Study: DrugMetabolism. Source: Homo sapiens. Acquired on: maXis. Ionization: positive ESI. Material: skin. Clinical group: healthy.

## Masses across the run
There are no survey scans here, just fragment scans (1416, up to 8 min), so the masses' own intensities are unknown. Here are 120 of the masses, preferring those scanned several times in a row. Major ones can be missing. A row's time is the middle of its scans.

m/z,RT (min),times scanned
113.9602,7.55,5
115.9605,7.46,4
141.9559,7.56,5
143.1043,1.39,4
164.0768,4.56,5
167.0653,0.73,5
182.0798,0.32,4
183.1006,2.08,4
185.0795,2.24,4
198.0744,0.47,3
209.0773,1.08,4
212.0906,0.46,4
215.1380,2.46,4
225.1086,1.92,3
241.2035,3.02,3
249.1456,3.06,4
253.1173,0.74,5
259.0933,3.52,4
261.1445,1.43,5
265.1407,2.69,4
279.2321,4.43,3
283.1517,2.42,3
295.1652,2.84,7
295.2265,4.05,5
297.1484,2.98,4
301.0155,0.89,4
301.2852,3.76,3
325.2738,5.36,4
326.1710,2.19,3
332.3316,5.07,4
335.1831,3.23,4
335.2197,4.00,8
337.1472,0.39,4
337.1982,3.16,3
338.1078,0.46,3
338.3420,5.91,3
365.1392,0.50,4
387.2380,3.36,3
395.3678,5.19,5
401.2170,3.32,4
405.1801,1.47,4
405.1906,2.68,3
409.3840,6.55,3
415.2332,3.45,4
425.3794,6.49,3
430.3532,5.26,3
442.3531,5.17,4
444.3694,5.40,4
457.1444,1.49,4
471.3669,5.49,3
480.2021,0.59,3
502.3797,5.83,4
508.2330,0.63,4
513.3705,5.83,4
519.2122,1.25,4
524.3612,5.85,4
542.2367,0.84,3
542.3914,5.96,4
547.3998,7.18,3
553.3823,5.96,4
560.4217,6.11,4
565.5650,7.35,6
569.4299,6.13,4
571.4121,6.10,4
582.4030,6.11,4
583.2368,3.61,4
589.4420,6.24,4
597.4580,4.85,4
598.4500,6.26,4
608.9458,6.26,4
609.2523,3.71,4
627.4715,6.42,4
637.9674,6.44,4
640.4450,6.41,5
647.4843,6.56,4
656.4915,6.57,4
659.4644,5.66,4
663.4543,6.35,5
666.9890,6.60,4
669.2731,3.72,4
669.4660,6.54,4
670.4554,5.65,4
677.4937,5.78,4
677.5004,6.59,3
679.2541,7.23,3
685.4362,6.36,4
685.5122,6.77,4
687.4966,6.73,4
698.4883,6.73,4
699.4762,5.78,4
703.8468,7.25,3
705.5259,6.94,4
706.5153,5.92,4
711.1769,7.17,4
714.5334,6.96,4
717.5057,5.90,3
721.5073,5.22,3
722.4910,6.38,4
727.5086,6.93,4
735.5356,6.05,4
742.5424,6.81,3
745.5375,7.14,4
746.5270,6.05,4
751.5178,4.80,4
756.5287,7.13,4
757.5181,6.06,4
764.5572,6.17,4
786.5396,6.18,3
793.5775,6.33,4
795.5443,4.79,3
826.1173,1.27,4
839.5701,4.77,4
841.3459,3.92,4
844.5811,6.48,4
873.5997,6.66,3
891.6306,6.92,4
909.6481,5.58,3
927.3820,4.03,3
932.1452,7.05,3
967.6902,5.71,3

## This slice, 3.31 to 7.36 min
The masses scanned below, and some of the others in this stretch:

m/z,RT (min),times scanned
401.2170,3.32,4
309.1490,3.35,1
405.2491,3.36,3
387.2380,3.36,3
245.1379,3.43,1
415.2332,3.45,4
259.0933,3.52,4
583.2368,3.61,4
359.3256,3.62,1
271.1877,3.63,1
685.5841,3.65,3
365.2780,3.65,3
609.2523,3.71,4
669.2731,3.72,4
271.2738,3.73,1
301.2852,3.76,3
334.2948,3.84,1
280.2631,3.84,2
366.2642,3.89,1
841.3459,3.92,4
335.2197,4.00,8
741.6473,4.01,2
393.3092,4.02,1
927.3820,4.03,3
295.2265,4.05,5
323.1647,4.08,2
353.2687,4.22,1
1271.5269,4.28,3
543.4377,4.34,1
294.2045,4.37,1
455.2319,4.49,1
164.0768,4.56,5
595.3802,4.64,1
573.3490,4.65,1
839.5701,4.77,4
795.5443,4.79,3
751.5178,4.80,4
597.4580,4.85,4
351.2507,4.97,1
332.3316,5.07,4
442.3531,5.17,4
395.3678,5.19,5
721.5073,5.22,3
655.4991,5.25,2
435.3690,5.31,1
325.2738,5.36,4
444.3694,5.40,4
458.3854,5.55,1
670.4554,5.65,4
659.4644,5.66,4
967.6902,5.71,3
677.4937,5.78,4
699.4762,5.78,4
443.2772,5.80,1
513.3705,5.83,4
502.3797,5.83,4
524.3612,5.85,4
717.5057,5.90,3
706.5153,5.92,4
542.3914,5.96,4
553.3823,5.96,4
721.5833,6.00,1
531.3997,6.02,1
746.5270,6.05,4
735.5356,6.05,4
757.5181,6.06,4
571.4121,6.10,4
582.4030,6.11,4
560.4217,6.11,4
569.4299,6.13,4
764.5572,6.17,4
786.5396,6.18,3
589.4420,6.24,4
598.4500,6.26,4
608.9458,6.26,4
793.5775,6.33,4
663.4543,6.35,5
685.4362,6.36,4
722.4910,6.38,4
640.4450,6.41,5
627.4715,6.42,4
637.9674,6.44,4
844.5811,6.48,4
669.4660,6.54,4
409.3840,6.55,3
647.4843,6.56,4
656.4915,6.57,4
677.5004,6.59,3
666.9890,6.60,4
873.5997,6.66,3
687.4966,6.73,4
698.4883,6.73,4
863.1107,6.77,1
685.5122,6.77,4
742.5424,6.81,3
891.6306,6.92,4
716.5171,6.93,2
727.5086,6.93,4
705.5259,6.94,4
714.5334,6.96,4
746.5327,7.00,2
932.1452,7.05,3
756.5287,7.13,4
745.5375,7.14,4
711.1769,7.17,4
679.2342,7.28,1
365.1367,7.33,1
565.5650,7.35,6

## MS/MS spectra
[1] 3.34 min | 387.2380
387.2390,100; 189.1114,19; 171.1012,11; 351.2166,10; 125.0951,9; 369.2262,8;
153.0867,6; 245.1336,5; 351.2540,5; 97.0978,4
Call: Precursor loses H2O to 369.2262, 2 H2O to 351.2166. The ion is C20H35O7+. This ion alone may not settle the call.

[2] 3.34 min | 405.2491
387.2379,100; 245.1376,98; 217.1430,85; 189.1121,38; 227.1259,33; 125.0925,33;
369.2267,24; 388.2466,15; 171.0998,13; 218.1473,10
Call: Precursor loses H2O to 387.2379, 2 H2O to 369.2267. Fragments: 387.2379 C20H35O7+, 369.2267 C20H33O6+, 245.1376 C12H21O5+, 227.1259 C12H19O4+, 217.1430 C11H21O4+, 189.1121 C9H17O4+. Tentative composition C20H37O8+.

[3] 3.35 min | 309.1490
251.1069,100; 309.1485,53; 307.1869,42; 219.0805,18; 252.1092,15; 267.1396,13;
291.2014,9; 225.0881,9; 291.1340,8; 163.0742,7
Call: Precursor loses C2H2O to 267.1396. Assigned ions: 267.1396 C18H19O2+, 251.1069 C17H15O2+, 219.0805 C16H11O+. Tentative composition C20H21O3+.

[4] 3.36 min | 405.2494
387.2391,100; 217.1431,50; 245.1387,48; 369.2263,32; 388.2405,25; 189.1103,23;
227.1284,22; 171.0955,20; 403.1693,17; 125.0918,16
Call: Precursor loses H2O to 387.2391, 2 H2O to 369.2263. Peaks explained: 387.2391 C20H35O7+, 369.2263 C20H33O6+, 245.1387 C12H21O5+, 227.1284 C12H19O4+, 217.1431 C11H21O4+, 189.1103 C9H17O4+. Tentative composition C20H37O8+.

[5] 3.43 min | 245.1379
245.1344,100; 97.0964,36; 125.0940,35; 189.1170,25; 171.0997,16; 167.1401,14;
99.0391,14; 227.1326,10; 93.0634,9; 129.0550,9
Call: Tentative composition C12H21O5+. The call may need more than this one scan.

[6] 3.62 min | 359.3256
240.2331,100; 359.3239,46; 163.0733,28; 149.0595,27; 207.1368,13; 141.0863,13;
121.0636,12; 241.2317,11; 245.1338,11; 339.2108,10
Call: Tentative composition C20H43N2O3+. This scan alone may not settle the call.

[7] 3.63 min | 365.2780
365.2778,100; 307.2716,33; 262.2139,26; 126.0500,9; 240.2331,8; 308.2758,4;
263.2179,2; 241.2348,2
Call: [M+Na]+ of C19H38N2O3: Lauramidopropyl betaine, CCCCCCCCCCCC(=O)NCCC[N+](C)(C)CC(=O)[O-], or an isomer much like it.

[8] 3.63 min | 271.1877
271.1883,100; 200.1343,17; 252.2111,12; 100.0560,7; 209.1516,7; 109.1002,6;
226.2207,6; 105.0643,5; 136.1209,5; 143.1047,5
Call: No annotation.

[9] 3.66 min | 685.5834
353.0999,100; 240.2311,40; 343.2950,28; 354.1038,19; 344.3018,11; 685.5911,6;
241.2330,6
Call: Appears at about the same time as scan 7, and the two masses fit one molecule, C19H38N2O3, as [M+Na]+ there and [2M+H]+ here. The ion is then C38H77N4O6+.

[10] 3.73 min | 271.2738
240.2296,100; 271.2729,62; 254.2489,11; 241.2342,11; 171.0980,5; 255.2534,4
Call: Precursor loses CH5N to 240.2296. Tentatively putrescine-C12:0, CCCCCCCCCCCC(=O)NCCCCN or a related isomer (C16H34N2O, [M+H]+). This scan alone may not settle the call.

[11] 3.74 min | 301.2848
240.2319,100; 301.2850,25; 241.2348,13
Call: Likely lauramidopropyl dimethylamine oxide, CCCCCCCCCCCC(=O)NCCC[N+](C)(C)[O-] or a close isomer (C17H36N2O2, [M+H]+). Class: Fatty Acyls.

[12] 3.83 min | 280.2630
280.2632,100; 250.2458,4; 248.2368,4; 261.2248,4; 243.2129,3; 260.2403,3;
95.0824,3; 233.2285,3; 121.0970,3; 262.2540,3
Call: Precursor loses CH4O to 248.2368. Fragment formulas: 262.2540 C18H32N+, 248.2368 C17H30N+. Tentative composition C18H34NO+.

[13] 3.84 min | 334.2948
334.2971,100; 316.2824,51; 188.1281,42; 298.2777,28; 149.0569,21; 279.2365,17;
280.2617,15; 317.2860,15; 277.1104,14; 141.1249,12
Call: Precursor loses H2O to 316.2824, 3 H2O to 280.2617. Assigned ions: 316.2824 C18H38NO3+, 280.2617 C18H34NO+. Tentative composition C18H40NO4+.

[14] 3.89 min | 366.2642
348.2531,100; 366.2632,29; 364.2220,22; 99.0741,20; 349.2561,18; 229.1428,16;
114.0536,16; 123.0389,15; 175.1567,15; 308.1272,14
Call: Precursor loses H2O to 348.2531. Assigned product ions: 348.2531 C21H34NO3+, 229.1428 C12H21O4+, 114.0536 C5H8NO2+. Tentative composition C21H36NO4+.

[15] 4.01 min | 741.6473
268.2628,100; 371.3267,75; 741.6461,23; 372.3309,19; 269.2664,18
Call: Tentative composition C42H85N4O6+.

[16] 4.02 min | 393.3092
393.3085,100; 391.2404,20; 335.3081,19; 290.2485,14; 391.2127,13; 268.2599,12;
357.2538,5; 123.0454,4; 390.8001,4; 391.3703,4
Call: The ion is C21H42N2NaO3+. This ion alone may not settle the call.

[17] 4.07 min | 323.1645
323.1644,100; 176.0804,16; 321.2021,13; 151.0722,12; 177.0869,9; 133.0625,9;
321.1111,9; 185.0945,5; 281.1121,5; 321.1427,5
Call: The ion is C21H23O3+. This scan alone may not settle the call.

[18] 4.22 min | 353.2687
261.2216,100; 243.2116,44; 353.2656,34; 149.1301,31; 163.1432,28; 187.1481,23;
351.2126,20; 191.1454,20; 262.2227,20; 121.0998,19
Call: Fragment formulas: 261.2216 C18H29O+, 243.2116 C18H27+, 149.1301 C11H17+. Tentatively the lipid MG 18:3 (C21H36O4, [M+H]+).

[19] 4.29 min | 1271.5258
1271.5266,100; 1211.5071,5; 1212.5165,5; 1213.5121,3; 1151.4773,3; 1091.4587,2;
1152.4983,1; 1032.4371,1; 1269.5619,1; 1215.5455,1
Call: Precursor loses C2H4O2 to 1211.5071, C6H12O6 to 1091.4587.

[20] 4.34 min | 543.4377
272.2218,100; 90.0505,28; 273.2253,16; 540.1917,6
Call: Tentatively 2-(dodecanoylamino)propanoic acid, CCCCCCCCCCCC(=O)NC(C)C(=O)O or a related isomer (C15H29NO3, [2M+H]+). This ion alone may not settle the call.

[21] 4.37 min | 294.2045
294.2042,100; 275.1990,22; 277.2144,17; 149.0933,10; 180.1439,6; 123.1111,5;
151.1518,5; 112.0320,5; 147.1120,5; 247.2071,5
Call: Comes out with scan 20, and the two masses fit one molecule, C15H29NO3, as [2M+H]+ there and [M+Na]+ here. That would make the ion C15H29NNaO3+.

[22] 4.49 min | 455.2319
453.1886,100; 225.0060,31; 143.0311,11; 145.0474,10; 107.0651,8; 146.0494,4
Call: Assigned ions: 225.0060 C6H9O7S+, 145.0474 C6H9O4+. Tentative composition C20H39O9S+. Much of the strong signal is not assigned to this ion.

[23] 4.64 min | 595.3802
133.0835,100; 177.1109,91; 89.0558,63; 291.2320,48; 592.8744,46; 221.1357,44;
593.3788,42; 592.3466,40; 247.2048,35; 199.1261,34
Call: Assigned product ions: 291.2320 C19H31O2+, 247.2048 C17H27O+. Ion C31H56NaO9+, likely [M+Na]+ of C31H56O9; structure open.

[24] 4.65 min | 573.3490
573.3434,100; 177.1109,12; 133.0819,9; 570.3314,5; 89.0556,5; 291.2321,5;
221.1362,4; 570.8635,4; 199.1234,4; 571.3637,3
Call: Not annotated.

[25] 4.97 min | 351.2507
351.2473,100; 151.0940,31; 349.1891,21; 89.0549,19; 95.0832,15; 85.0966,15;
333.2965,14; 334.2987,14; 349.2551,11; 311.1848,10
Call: The ion is C19H36NaO4+. This ion alone may not settle the call. Much of the strong signal is not assigned to this ion.

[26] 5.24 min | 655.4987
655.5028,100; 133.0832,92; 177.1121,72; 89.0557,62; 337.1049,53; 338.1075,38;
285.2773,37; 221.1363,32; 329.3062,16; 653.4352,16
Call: Peaks explained: 329.3062 C20H41O3+, 285.2773 C18H37O2+, 221.1363 C10H21O5+, 177.1121 C8H17O4+. Ion C34H71O11+, likely [M+H]+ of C34H70O11; structure open.

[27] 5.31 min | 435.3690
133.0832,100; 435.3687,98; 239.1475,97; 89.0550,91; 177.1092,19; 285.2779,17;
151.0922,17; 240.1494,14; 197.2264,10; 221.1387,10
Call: Tentative composition C24H51O6+. This scan alone may not settle the call. Much of the strong signal is not assigned to this ion.

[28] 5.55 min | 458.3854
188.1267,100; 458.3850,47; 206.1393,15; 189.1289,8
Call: Tentative composition C26H52NO5+. This scan alone may not settle the call.

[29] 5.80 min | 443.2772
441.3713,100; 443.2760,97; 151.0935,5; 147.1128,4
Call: Tentative composition C25H40NaO5+. The call may need more than this one scan.

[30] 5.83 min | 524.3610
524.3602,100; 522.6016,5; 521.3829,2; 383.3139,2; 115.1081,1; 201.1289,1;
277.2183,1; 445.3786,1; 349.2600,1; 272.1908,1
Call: No confident match or formula.

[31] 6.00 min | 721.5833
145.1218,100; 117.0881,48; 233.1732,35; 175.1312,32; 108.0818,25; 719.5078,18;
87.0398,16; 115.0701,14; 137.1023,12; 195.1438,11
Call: Tentative composition C40H81O10+. This scan alone may not settle the call.

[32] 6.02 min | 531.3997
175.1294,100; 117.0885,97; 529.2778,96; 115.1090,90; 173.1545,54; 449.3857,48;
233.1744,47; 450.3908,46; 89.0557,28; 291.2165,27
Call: By mass alone: 173.1545 C10H21O2+.

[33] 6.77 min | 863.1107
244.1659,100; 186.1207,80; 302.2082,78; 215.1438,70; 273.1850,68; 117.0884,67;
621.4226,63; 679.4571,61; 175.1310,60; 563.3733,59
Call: Not annotated.

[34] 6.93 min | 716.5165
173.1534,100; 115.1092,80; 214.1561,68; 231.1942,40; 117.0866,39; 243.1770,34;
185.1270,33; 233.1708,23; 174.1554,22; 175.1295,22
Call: Tentative composition C35H74NO13+. The call may need more than this one scan. Much of the strong signal is not assigned to this ion.

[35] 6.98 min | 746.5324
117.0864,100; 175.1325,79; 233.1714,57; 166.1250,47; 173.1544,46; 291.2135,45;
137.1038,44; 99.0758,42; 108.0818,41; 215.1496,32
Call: By mass alone: 173.1544 C10H21O2+, 108.0818 C7H10N+.

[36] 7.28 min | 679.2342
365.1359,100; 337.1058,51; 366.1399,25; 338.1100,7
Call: Formula candidates: C34H40NaO13+ 0.10.

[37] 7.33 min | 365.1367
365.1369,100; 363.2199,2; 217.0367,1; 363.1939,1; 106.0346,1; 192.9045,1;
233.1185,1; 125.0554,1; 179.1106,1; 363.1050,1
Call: Tentative composition C20H22NaO5+. This ion alone may not settle the call.

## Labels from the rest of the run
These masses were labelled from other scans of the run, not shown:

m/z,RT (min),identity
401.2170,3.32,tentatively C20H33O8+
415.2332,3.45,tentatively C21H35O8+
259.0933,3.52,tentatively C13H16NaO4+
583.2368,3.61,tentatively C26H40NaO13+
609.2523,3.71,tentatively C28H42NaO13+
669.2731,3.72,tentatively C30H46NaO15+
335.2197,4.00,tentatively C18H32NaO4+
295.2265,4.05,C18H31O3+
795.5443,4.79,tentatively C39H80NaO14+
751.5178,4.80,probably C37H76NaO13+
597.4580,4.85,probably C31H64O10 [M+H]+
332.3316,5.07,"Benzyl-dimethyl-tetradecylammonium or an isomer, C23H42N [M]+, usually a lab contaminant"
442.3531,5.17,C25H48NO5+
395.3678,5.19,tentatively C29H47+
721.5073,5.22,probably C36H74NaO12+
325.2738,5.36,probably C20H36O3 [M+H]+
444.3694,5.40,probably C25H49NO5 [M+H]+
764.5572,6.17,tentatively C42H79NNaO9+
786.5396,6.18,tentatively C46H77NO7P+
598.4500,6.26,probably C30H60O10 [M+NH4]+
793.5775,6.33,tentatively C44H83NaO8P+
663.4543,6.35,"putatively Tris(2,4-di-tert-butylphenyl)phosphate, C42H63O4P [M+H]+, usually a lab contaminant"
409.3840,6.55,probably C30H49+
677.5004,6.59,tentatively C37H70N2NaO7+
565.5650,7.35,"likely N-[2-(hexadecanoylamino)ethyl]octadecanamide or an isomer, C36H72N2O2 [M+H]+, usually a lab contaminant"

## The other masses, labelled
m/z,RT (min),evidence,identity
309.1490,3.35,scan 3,tentatively C20H21O3+
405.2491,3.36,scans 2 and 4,tentatively C20H37O8+
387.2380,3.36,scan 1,probably C20H35O7+
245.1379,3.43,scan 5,tentatively C12H21O5+
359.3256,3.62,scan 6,tentatively C20H43N2O3+
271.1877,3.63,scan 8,unknown
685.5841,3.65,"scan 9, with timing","probably [2M+H]+ of the molecule that gives 365.2780 (Lauramidopropyl betaine or an isomer), usually a lab contaminant"
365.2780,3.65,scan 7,"Lauramidopropyl betaine or an isomer, C19H38N2O3 [M+Na]+, usually a lab contaminant"
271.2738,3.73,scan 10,"tentatively putrescine-C12:0 or an isomer, C16H34N2O [M+H]+"
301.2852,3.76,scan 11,"likely lauramidopropyl dimethylamine oxide or an isomer, C17H36N2O2 [M+H]+, usually a lab contaminant"
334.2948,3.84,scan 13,tentatively C18H40NO4+
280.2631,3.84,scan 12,tentatively C18H34NO+
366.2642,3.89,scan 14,tentatively C21H36NO4+
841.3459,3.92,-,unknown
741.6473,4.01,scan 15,tentatively C42H85N4O6+
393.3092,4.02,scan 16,probably C21H42N2NaO3+
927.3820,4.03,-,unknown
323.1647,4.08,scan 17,probably C21H23O3+
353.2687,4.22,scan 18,"tentatively MG 18:3, C21H36O4 [M+H]+"
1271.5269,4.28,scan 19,unknown
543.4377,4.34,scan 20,"tentatively 2-(dodecanoylamino)propanoic acid or an isomer, C15H29NO3 [2M+H]+"
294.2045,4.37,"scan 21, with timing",probably [M+Na]+ of the molecule that gives 543.4377 (tentatively 2-(dodecanoylamino)propanoic acid or an isomer)
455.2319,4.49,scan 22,tentatively C20H39O9S+ (the spectrum may be mixed)
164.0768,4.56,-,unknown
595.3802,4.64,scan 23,probably C31H56O9 [M+Na]+
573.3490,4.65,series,"probably an ethoxylated polymer, one of a series 44.026 Da apart in neutral mass"
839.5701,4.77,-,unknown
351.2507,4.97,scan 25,probably C19H36NaO4+ (the spectrum may be mixed)
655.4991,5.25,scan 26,"probably C34H70O11 [M+H]+, in a PEG-type series, so probably a contaminant"
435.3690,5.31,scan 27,"tentatively C24H51O6+ (the spectrum may be mixed), in a PEG-type series, so probably a contaminant"
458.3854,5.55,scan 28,tentatively C26H52NO5+
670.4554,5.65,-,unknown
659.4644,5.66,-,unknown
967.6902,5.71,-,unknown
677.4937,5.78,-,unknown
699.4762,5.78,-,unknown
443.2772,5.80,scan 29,tentatively C25H40NaO5+
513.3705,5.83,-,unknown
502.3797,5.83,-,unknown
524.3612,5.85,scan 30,unknown
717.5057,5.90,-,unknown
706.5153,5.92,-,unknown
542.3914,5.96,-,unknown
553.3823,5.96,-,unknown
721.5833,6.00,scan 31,tentatively C40H81O10+
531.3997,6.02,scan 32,unknown
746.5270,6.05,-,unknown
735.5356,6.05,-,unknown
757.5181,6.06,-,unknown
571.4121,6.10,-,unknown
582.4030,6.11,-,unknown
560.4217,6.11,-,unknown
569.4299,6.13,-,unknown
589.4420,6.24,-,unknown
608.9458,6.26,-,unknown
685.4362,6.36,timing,"probably [M+Na]+ of the molecule that gives 663.4543 (putatively Tris(2,4-di-tert-butylphenyl)phosphate), usually a lab contaminant"
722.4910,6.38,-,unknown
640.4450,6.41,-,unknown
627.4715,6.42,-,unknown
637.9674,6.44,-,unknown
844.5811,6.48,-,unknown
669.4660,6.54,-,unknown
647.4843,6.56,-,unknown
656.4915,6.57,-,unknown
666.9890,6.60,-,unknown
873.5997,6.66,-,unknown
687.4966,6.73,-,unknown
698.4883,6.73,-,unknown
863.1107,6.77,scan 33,unknown
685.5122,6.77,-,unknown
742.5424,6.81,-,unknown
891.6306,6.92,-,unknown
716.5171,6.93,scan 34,tentatively C35H74NO13+ (the spectrum may be mixed)
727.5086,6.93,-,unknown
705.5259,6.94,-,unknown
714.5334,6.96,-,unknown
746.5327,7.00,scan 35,unknown
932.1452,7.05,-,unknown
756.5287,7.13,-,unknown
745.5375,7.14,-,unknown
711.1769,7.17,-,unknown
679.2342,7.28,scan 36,unknown
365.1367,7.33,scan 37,tentatively C20H22NaO5+

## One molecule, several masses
- At 3.65 min, 2 masses probably come from one molecule, Lauramidopropyl betaine or an isomer (C19H38N2O3), usually a lab contaminant: 365.2780 [M+Na]+ and 685.5841 [2M+H]+.
- At 4.34 min, 2 masses probably come from one molecule, tentatively 2-(dodecanoylamino)propanoic acid or an isomer (C15H29NO3): 543.4377 [2M+H]+ and 294.2045 [M+Na]+.
- At 6.35 min, 2 masses probably come from one molecule, putatively Tris(2,4-di-tert-butylphenyl)phosphate (C42H63O4P), usually a lab contaminant: 663.4543 [M+H]+ and 685.4362 [M+Na]+.